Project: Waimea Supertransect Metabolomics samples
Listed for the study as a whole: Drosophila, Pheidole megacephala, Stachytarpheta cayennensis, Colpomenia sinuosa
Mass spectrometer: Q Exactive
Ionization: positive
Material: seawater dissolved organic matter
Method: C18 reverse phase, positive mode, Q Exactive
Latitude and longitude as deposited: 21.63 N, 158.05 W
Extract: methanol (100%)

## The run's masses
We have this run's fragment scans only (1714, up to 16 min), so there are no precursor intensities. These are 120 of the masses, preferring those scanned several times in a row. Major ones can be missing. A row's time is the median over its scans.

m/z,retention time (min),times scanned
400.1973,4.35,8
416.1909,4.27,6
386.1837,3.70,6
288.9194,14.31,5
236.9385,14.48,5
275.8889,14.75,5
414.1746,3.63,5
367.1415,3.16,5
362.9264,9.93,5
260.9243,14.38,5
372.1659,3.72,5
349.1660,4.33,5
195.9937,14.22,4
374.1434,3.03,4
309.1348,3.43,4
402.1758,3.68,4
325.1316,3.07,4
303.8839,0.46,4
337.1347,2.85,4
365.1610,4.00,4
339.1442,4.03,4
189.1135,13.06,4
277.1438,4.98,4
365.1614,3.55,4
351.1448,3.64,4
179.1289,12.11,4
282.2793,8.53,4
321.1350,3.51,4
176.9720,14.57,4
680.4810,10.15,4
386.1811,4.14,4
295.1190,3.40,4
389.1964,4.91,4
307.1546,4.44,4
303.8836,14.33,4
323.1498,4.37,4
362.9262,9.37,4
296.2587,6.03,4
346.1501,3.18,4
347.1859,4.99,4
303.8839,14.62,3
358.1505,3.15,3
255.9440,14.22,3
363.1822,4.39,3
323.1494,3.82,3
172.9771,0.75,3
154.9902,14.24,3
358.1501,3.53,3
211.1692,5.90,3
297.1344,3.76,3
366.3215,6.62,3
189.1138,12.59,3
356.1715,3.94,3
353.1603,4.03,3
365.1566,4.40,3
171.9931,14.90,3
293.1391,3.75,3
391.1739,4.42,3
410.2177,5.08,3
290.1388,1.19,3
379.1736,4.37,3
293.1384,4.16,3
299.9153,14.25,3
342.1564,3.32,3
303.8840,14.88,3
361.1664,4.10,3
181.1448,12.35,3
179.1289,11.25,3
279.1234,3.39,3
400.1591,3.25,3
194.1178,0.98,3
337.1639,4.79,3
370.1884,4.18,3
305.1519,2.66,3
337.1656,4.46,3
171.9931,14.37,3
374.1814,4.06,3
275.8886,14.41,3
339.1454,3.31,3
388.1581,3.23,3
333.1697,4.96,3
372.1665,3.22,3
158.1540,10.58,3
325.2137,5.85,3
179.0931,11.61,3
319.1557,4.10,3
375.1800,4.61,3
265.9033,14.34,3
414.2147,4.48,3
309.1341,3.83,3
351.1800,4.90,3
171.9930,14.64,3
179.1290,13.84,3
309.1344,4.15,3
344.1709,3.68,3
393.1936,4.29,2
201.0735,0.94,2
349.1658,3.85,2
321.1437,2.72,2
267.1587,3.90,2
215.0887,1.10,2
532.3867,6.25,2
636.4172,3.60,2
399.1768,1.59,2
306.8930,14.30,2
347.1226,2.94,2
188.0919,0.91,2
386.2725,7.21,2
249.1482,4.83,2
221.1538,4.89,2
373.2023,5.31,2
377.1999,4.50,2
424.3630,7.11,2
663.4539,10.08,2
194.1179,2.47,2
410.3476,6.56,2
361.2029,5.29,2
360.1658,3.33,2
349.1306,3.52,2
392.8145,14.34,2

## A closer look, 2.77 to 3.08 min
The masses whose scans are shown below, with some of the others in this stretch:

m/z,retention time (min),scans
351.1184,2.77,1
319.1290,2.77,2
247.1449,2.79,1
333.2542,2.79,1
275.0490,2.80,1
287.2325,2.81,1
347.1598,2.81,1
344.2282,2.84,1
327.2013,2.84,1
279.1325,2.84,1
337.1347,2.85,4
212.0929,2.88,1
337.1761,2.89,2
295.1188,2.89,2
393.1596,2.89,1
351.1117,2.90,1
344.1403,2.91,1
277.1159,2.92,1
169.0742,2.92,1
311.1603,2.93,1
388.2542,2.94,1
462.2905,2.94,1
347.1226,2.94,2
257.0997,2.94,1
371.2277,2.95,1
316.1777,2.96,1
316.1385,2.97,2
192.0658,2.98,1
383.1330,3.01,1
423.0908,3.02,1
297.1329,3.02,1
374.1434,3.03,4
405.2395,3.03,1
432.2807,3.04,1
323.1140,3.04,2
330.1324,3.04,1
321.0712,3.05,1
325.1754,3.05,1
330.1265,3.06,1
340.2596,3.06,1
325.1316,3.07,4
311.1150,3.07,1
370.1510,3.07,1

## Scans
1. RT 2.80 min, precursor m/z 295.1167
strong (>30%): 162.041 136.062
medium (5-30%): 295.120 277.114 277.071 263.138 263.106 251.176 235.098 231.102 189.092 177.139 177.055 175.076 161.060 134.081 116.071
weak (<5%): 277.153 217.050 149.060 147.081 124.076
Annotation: The ion is C15H19O6+. A better scan would help confirm this. Much of the strong signal is not assigned to this ion.

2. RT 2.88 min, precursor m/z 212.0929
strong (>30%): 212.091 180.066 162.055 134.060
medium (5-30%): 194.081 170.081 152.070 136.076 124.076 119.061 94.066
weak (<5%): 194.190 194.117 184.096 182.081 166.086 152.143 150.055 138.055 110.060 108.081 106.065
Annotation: The ion is C10H14NO4+. Confidence 1.00.
Assigned peaks: 94.066 C6H8N+; 106.065 C7H8N+; 124.076 C7H10NO+ (C3H4O3 lost); 134.060 C8H8NO+ (C2H6O3 lost); 136.076 C8H10NO+ (C2H4O3 lost); 150.055 C8H8NO2+ (C2H6O2 lost); 152.070 C8H10NO2+ (C2H4O2 lost); 162.055 C9H8NO2+; 170.081 C8H12NO3+ (C2H2O lost); 180.066 C9H10NO3+ (CH4O lost); 194.081 C10H12NO3+ (H2O lost); 212.091 precursor

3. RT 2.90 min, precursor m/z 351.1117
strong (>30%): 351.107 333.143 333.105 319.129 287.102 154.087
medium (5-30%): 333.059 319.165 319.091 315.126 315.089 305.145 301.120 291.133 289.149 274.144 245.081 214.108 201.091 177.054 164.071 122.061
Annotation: Low-mass fragments fit 122.061 C7H8NO+.

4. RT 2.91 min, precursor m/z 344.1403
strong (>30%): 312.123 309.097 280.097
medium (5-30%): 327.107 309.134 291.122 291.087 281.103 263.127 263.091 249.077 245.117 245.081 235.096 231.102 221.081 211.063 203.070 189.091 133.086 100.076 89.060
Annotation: Low-mass fragments fit 133.086 C6H13O3+, 100.076 C5H10NO+, 89.060 C4H9O2+.

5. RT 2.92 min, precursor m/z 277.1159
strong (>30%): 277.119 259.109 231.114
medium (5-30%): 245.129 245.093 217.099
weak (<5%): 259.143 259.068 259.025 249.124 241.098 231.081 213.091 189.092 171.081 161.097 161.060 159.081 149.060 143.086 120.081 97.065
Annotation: Ion C14H17N2O4+, likely [M+H]+ of C14H16N2O4; structure open. Confidence 0.73.
Assigned peaks: 97.065 C6H9O+; 120.081 C8H10N+; 143.086 C11H11+; 149.060 C9H9O2+; 159.081 C11H11O+; 161.060 C10H9O2+; 161.097 C11H13O+; 171.081 C12H11O+; 189.092 C12H13O2+ (C2H4N2O2 lost); 217.099 C12H13N2O2+ (C2H4O2 lost); 231.114 C13H15N2O2+ (CH2O2 lost); 241.098 C14H13N2O2+ (2 H2O lost); 245.093 C13H13N2O3+ (CH4O lost); 249.124 C13H17N2O3+ (CO lost); 259.109 C14H15N2O3+ (H2O lost); 277.119 precursor

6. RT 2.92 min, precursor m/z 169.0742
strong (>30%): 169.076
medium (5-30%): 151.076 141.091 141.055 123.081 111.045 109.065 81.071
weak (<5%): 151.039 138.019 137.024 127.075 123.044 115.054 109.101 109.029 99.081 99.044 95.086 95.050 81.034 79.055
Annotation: Low-mass fragments fit 123.081 C8H11O+, 123.044 C7H7O2+, 115.054 C9H7+, 111.045 C6H7O2+, 109.065 C7H9O+, 109.029 C6H5O2+, 99.081 C6H11O+, 99.044 C5H7O2+, 95.086 C7H11+, 95.050 C6H7O+, 79.055 C6H7+.

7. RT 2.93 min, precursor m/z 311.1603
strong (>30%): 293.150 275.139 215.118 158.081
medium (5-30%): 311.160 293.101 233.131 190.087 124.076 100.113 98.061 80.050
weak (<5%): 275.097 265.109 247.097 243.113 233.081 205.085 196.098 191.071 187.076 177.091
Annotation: Ion C15H23N2O5+, likely [M+H]+ of C15H22N2O5; structure open. Confidence 0.80.
Assigned peaks: 80.050 C5H6N+; 98.061 C5H8NO+; 100.113 C6H14N+; 124.076 C7H10NO+; 158.081 C7H12NO3+; 190.087 C11H12NO2+; 215.118 C13H15N2O+; 247.097 C14H15O4+; 275.139 C15H19N2O3+ (2 H2O lost); 293.150 C15H21N2O4+ (H2O lost); 311.160 precursor

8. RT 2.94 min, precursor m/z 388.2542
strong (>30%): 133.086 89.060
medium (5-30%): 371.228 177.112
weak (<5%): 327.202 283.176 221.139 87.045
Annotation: [M+NH4]+ of C16H34O9: Octaethylene glycol, OCCOCCOCCOCCOCCOCCOCCOCCO. Confidence 0.91.
Candidates for C16H34O9 [M+NH4]+, with the chance of each: Octaethylene glycol, OCCOCCOCCOCCOCCOCCOCCOCCO, p=0.91; not listed, p=0.09
Assigned peaks: 89.060 C4H9O2+ (piece *CCOCCO); 133.086 C6H13O3+ (piece *CCOCCOCCO); 177.112 C8H17O4+ (piece *CCOCCOCCOCCO); 371.228 C16H35O9+ (NH3 lost)

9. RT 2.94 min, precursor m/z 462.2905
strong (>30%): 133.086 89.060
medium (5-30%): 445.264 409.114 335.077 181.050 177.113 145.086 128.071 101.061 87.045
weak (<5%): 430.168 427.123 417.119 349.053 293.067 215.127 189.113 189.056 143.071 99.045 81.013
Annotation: Ion C19H44NO11+, likely [M+NH4]+ of C19H40O11; structure open. Confidence 0.95.
Candidates for C19H40O11 [M+NH4]+, with the chance of each: OCCOCCOCCOCCOCC(O)COCCOCCOCCOCCO (in silico), p=0.06; OCCOCCOCCOCCOCCOCC(O)COCCOCCOCCO (in silico), p=0.05; not listed, p=0.89
Assigned peaks: 87.045 C4H7O2+; 89.060 C4H9O2+; 99.045 C5H7O2+; 101.061 C5H9O2+; 133.086 C6H13O3+; 143.071 C7H11O3+; 145.086 C7H13O3+; 177.113 C8H17O4+; 181.050 C9H9O4+; 189.056 C11H9O3+; 445.264 C19H41O11+ (NH3 lost)

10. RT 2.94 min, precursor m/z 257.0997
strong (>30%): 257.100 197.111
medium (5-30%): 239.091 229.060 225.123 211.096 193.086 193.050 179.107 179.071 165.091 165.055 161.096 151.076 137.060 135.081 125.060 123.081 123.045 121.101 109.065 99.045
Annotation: Tentative composition C10H18NaO6+. This ion alone may not settle the call.

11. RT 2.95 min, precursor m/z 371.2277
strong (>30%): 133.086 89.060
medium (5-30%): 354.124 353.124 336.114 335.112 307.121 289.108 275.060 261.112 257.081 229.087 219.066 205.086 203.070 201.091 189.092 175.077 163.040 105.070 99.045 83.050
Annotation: Comes out with scan 8, and together they fit one molecule, C16H34O9, as [M+NH4]+ there and [M+H]+ here. The ion is then C16H35O9+.
Assigned peaks: 83.050 C5H7O+; 89.060 C4H9O2+; 99.045 C5H7O2+; 105.070 C8H9+; 133.086 C6H13O3+; 163.040 C9H7O3+; 189.092 C12H13O2+; 201.091 C13H13O2+

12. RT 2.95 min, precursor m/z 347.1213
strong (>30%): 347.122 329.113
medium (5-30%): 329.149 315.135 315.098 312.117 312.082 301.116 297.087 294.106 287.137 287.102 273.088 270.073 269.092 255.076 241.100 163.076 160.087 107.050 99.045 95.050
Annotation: Tentative composition C15H20N2NaO6+. This ion alone may not settle the call. Confidence 0.63.
Assigned peaks: 95.050 C6H7O+; 99.045 C5H7O2+; 107.050 C7H7O+; 163.076 C10H11O2+; 255.076 C14H11N2O3+; 269.092 C13H14N2NaO3+ (C2H6O3 lost); 273.088 C14H13N2O4+; 287.102 C13H16N2NaO4+ (C2H4O2 lost); 301.116 C14H18N2NaO4+ (CH2O2 lost); 329.113 C15H18N2NaO5+ (H2O lost); 347.122 precursor

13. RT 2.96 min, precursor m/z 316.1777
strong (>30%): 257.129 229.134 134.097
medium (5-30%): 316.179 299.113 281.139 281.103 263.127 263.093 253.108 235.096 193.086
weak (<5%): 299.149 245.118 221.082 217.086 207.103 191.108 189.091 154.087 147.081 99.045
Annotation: Low-mass fragments fit 134.097 C9H12N+.

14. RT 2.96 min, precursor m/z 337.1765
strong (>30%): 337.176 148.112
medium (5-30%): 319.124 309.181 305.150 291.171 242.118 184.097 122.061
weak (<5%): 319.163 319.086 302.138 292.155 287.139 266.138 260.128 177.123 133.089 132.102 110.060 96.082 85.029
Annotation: The ion is C17H25N2O5+. A better scan would help confirm this. Confidence 0.92.
Assigned peaks: 96.082 C6H10N+; 122.061 C7H8NO+; 132.102 C6H14NO2+; 148.112 C10H14N+; 184.097 C9H14NO3+; 242.118 C15H16NO2+; 287.139 C16H19N2O3+; 291.171 C16H23N2O3+ (CH2O2 lost); 305.150 C16H21N2O4+ (CH4O lost); 309.181 C16H25N2O4+ (CO lost); 337.176 precursor

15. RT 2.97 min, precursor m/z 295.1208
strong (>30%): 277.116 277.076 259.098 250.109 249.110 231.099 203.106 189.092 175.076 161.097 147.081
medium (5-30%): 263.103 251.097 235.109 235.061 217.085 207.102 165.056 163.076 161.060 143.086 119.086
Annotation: Low-mass fragments fit 143.086 C11H11+, 119.086 C9H11+.

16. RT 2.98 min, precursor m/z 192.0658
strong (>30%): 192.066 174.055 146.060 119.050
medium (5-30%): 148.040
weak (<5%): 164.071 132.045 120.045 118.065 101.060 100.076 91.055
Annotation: Ion C10H10NO3+, likely [M+H]+ of C10H9NO3; structure open. Confidence 0.71.
Assigned peaks: 119.050 C8H7O+ (C2H3NO2 lost); 120.045 C7H6NO+ (C3H4O2 lost); 146.060 C9H8NO+ (CH2O2 lost); 148.040 C8H6NO2+ (C2H4O lost); 174.055 C10H8NO2+ (H2O lost); 192.066 precursor

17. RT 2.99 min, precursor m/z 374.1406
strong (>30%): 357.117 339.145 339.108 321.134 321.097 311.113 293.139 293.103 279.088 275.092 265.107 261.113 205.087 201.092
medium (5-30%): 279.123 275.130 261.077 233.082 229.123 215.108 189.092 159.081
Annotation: Probably not a sample metabolite as such: calcium adduct ion, CaC16H29NO4Cl+. Confidence 0.71.

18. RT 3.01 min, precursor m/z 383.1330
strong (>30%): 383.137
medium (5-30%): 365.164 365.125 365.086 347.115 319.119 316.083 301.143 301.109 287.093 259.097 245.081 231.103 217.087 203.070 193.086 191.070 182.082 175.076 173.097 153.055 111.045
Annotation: Tentative composition C18H23O9+. Confidence 0.85.
Assigned peaks: 111.045 C6H7O2+; 153.055 C8H9O3+; 173.097 C12H13O+; 175.076 C11H11O2+; 191.070 C11H11O3+; 217.087 C13H13O3+; 231.103 C14H15O3+; 259.097 C15H15O4+; 287.093 C16H15O5+; 301.109 C17H17O5+; 319.119 C17H19O6+ (CH2O2 + H2O lost); 347.115 C18H19O7+ (2 H2O lost); 365.125 C18H21O8+ (H2O lost); 383.137 precursor

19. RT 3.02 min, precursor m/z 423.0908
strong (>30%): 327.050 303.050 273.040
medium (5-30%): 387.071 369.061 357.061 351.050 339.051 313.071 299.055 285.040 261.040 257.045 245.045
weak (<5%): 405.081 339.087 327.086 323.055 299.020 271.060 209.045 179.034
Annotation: Level 2: Mangiferin | C19H18O11 | [M+H]+ | C1(O)C(O)C(CO)OC(c2c(O)cc3oc4cc(O)c(O)cc4c(=O)c3c2O)C1O Alternative with the same formula: 2-C-beta-Glucofuranosylmangiferin (O=c1c2cc(O)c(O)cc2oc2cc(O)c(C3OC(C(O)CO)C(O)C3O)c(O)c12).
Assigned peaks: 257.045 C14H9O5+; 261.040 C13H9O6+; 271.060 C15H11O5+; 273.040 C14H9O6+; 285.040 C15H9O6+; 299.055 C16H11O6+; 303.050 C15H11O7+; 313.071 C17H13O6+; 323.055 C18H11O6+; 327.050 C17H11O7+; 339.051 C18H11O7+; 351.050 C19H11O7+; 357.061 C18H13O8+; 369.061 C19H13O8+ (3 H2O lost); 387.071 C19H15O9+ (2 H2O lost)

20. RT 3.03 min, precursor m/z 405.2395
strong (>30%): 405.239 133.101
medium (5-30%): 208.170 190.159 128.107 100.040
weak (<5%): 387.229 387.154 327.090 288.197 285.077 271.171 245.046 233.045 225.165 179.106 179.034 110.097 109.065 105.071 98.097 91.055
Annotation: Tentative composition C22H33N2O5+. Confidence 0.65.
Assigned peaks: 91.055 C7H7+; 100.040 C4H6NO2+; 110.097 C7H12N+; 128.107 C7H14NO+; 133.101 C10H13+; 179.034 C9H7O4+; 179.106 C11H15O2+; 190.159 C13H20N+; 208.170 C13H22NO+; 233.045 C12H9O5+; 288.197 C18H26NO2+; 387.229 C22H31N2O4+ (H2O lost); 405.239 precursor

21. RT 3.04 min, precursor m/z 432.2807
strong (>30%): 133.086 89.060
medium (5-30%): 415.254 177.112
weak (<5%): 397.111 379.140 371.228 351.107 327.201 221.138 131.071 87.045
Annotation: Likely Nonaethylene glycol, OCCOCCOCCOCCOCCOCCOCCOCCOCCO (C18H38O10, [M+NH4]+). Confidence 0.87.
Candidates for C18H38O10 [M+NH4]+, with the chance of each: Nonaethylene glycol, OCCOCCOCCOCCOCCOCCOCCOCCOCCO, p=0.87; not listed, p=0.13
Assigned peaks: 87.045 C4H7O2+; 89.060 C4H9O2+ (piece *CCOCCO); 133.086 C6H13O3+ (piece *CCOCCOCCO); 177.112 C8H17O4+ (piece *CCOCCOCCOCCO); 415.254 C18H39O10+ (NH3 lost)

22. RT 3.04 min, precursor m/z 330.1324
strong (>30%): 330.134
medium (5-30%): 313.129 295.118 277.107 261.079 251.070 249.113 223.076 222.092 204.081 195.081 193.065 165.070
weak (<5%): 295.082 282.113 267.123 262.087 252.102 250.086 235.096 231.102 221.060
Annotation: Ion C18H20NO5+, likely [M+H]+ of C18H19NO5; structure open. Confidence 0.77.
Candidates for C18H19NO5 [M+H]+, with the chance of each: COC1C=CC23c4cc5c(cc4C(=O)CC2(O)CNC3C1)OCO5, p=0.14; not listed, p=0.86
Assigned peaks: 165.070 C13H9+; 193.065 C14H9O+; 195.081 C14H11O+; 204.081 C15H10N+; 221.060 C15H9O2+; 222.092 C15H12NO+; 223.076 C15H11O2+; 231.102 C14H15O3+ (C4H5NO2 lost); 249.113 C14H17O4+ (C4H3NO lost); 250.086 C16H12NO2+; 251.070 C16H11O3+; 252.102 C16H14NO2+ (C2H6O3 lost); 261.079 C17H11NO2+•; 262.087 C17H12NO2+; 277.107 C15H17O5+ (C3H3N lost); 282.113 C17H16NO3+ (CH4O2 lost); 330.134 precursor

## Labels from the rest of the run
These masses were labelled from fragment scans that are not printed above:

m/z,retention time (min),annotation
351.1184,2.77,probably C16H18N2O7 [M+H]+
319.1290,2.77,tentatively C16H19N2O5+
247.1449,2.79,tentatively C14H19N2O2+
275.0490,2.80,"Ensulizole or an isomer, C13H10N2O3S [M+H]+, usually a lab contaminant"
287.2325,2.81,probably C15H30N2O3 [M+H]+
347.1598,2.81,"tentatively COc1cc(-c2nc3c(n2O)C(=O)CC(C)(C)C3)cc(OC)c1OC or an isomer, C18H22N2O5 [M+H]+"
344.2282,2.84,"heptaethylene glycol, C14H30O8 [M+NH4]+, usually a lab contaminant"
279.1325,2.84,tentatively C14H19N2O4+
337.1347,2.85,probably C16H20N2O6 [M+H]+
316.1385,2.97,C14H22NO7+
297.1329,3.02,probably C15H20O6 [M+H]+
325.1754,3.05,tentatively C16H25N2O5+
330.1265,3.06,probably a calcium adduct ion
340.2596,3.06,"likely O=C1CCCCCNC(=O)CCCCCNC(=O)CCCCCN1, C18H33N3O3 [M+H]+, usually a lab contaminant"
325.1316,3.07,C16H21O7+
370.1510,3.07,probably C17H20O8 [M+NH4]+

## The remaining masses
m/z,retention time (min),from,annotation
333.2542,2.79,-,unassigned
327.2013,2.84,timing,"probably [M+H]+ of the molecule that gives 344.2282 (heptaethylene glycol), usually a lab contaminant"
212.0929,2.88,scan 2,C10H14NO4+
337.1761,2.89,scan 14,probably C17H25N2O5+
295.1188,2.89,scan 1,probably C15H19O6+ (the spectrum may be mixed)
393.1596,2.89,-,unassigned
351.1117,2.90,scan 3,unassigned
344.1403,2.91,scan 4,unassigned
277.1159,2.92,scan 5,probably C14H16N2O4 [M+H]+
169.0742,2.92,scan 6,unassigned
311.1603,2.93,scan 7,probably C15H22N2O5 [M+H]+
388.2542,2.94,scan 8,"Octaethylene glycol, C16H34O9 [M+NH4]+, usually a lab contaminant"
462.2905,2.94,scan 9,probably C19H40O11 [M+NH4]+
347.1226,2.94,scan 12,tentatively C15H20N2NaO6+
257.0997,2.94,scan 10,tentatively C10H18NaO6+
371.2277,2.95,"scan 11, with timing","probably [M+H]+ of the molecule that gives 388.2542 (Octaethylene glycol), usually a lab contaminant"
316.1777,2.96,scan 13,unassigned
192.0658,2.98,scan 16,probably C10H9NO3 [M+H]+
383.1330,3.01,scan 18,tentatively C18H23O9+
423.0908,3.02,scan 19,"putatively Mangiferin or an isomer, C19H18O11 [M+H]+"
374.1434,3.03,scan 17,probably a calcium adduct ion
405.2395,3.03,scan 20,tentatively C22H33N2O5+
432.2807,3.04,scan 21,"likely Nonaethylene glycol, C18H38O10 [M+NH4]+, usually a lab contaminant"
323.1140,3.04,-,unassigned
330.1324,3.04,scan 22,probably C18H19NO5 [M+H]+
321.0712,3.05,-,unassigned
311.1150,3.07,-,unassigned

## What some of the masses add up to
- At 2.84 min, 2 masses probably come from one molecule, heptaethylene glycol (C14H30O8), usually a lab contaminant: 344.2282 [M+NH4]+ and 327.2013 [M+H]+.
- At 2.94 min, 2 masses probably come from one molecule, Octaethylene glycol (C16H34O9), usually a lab contaminant: 388.2542 [M+NH4]+ and 371.2277 [M+H]+.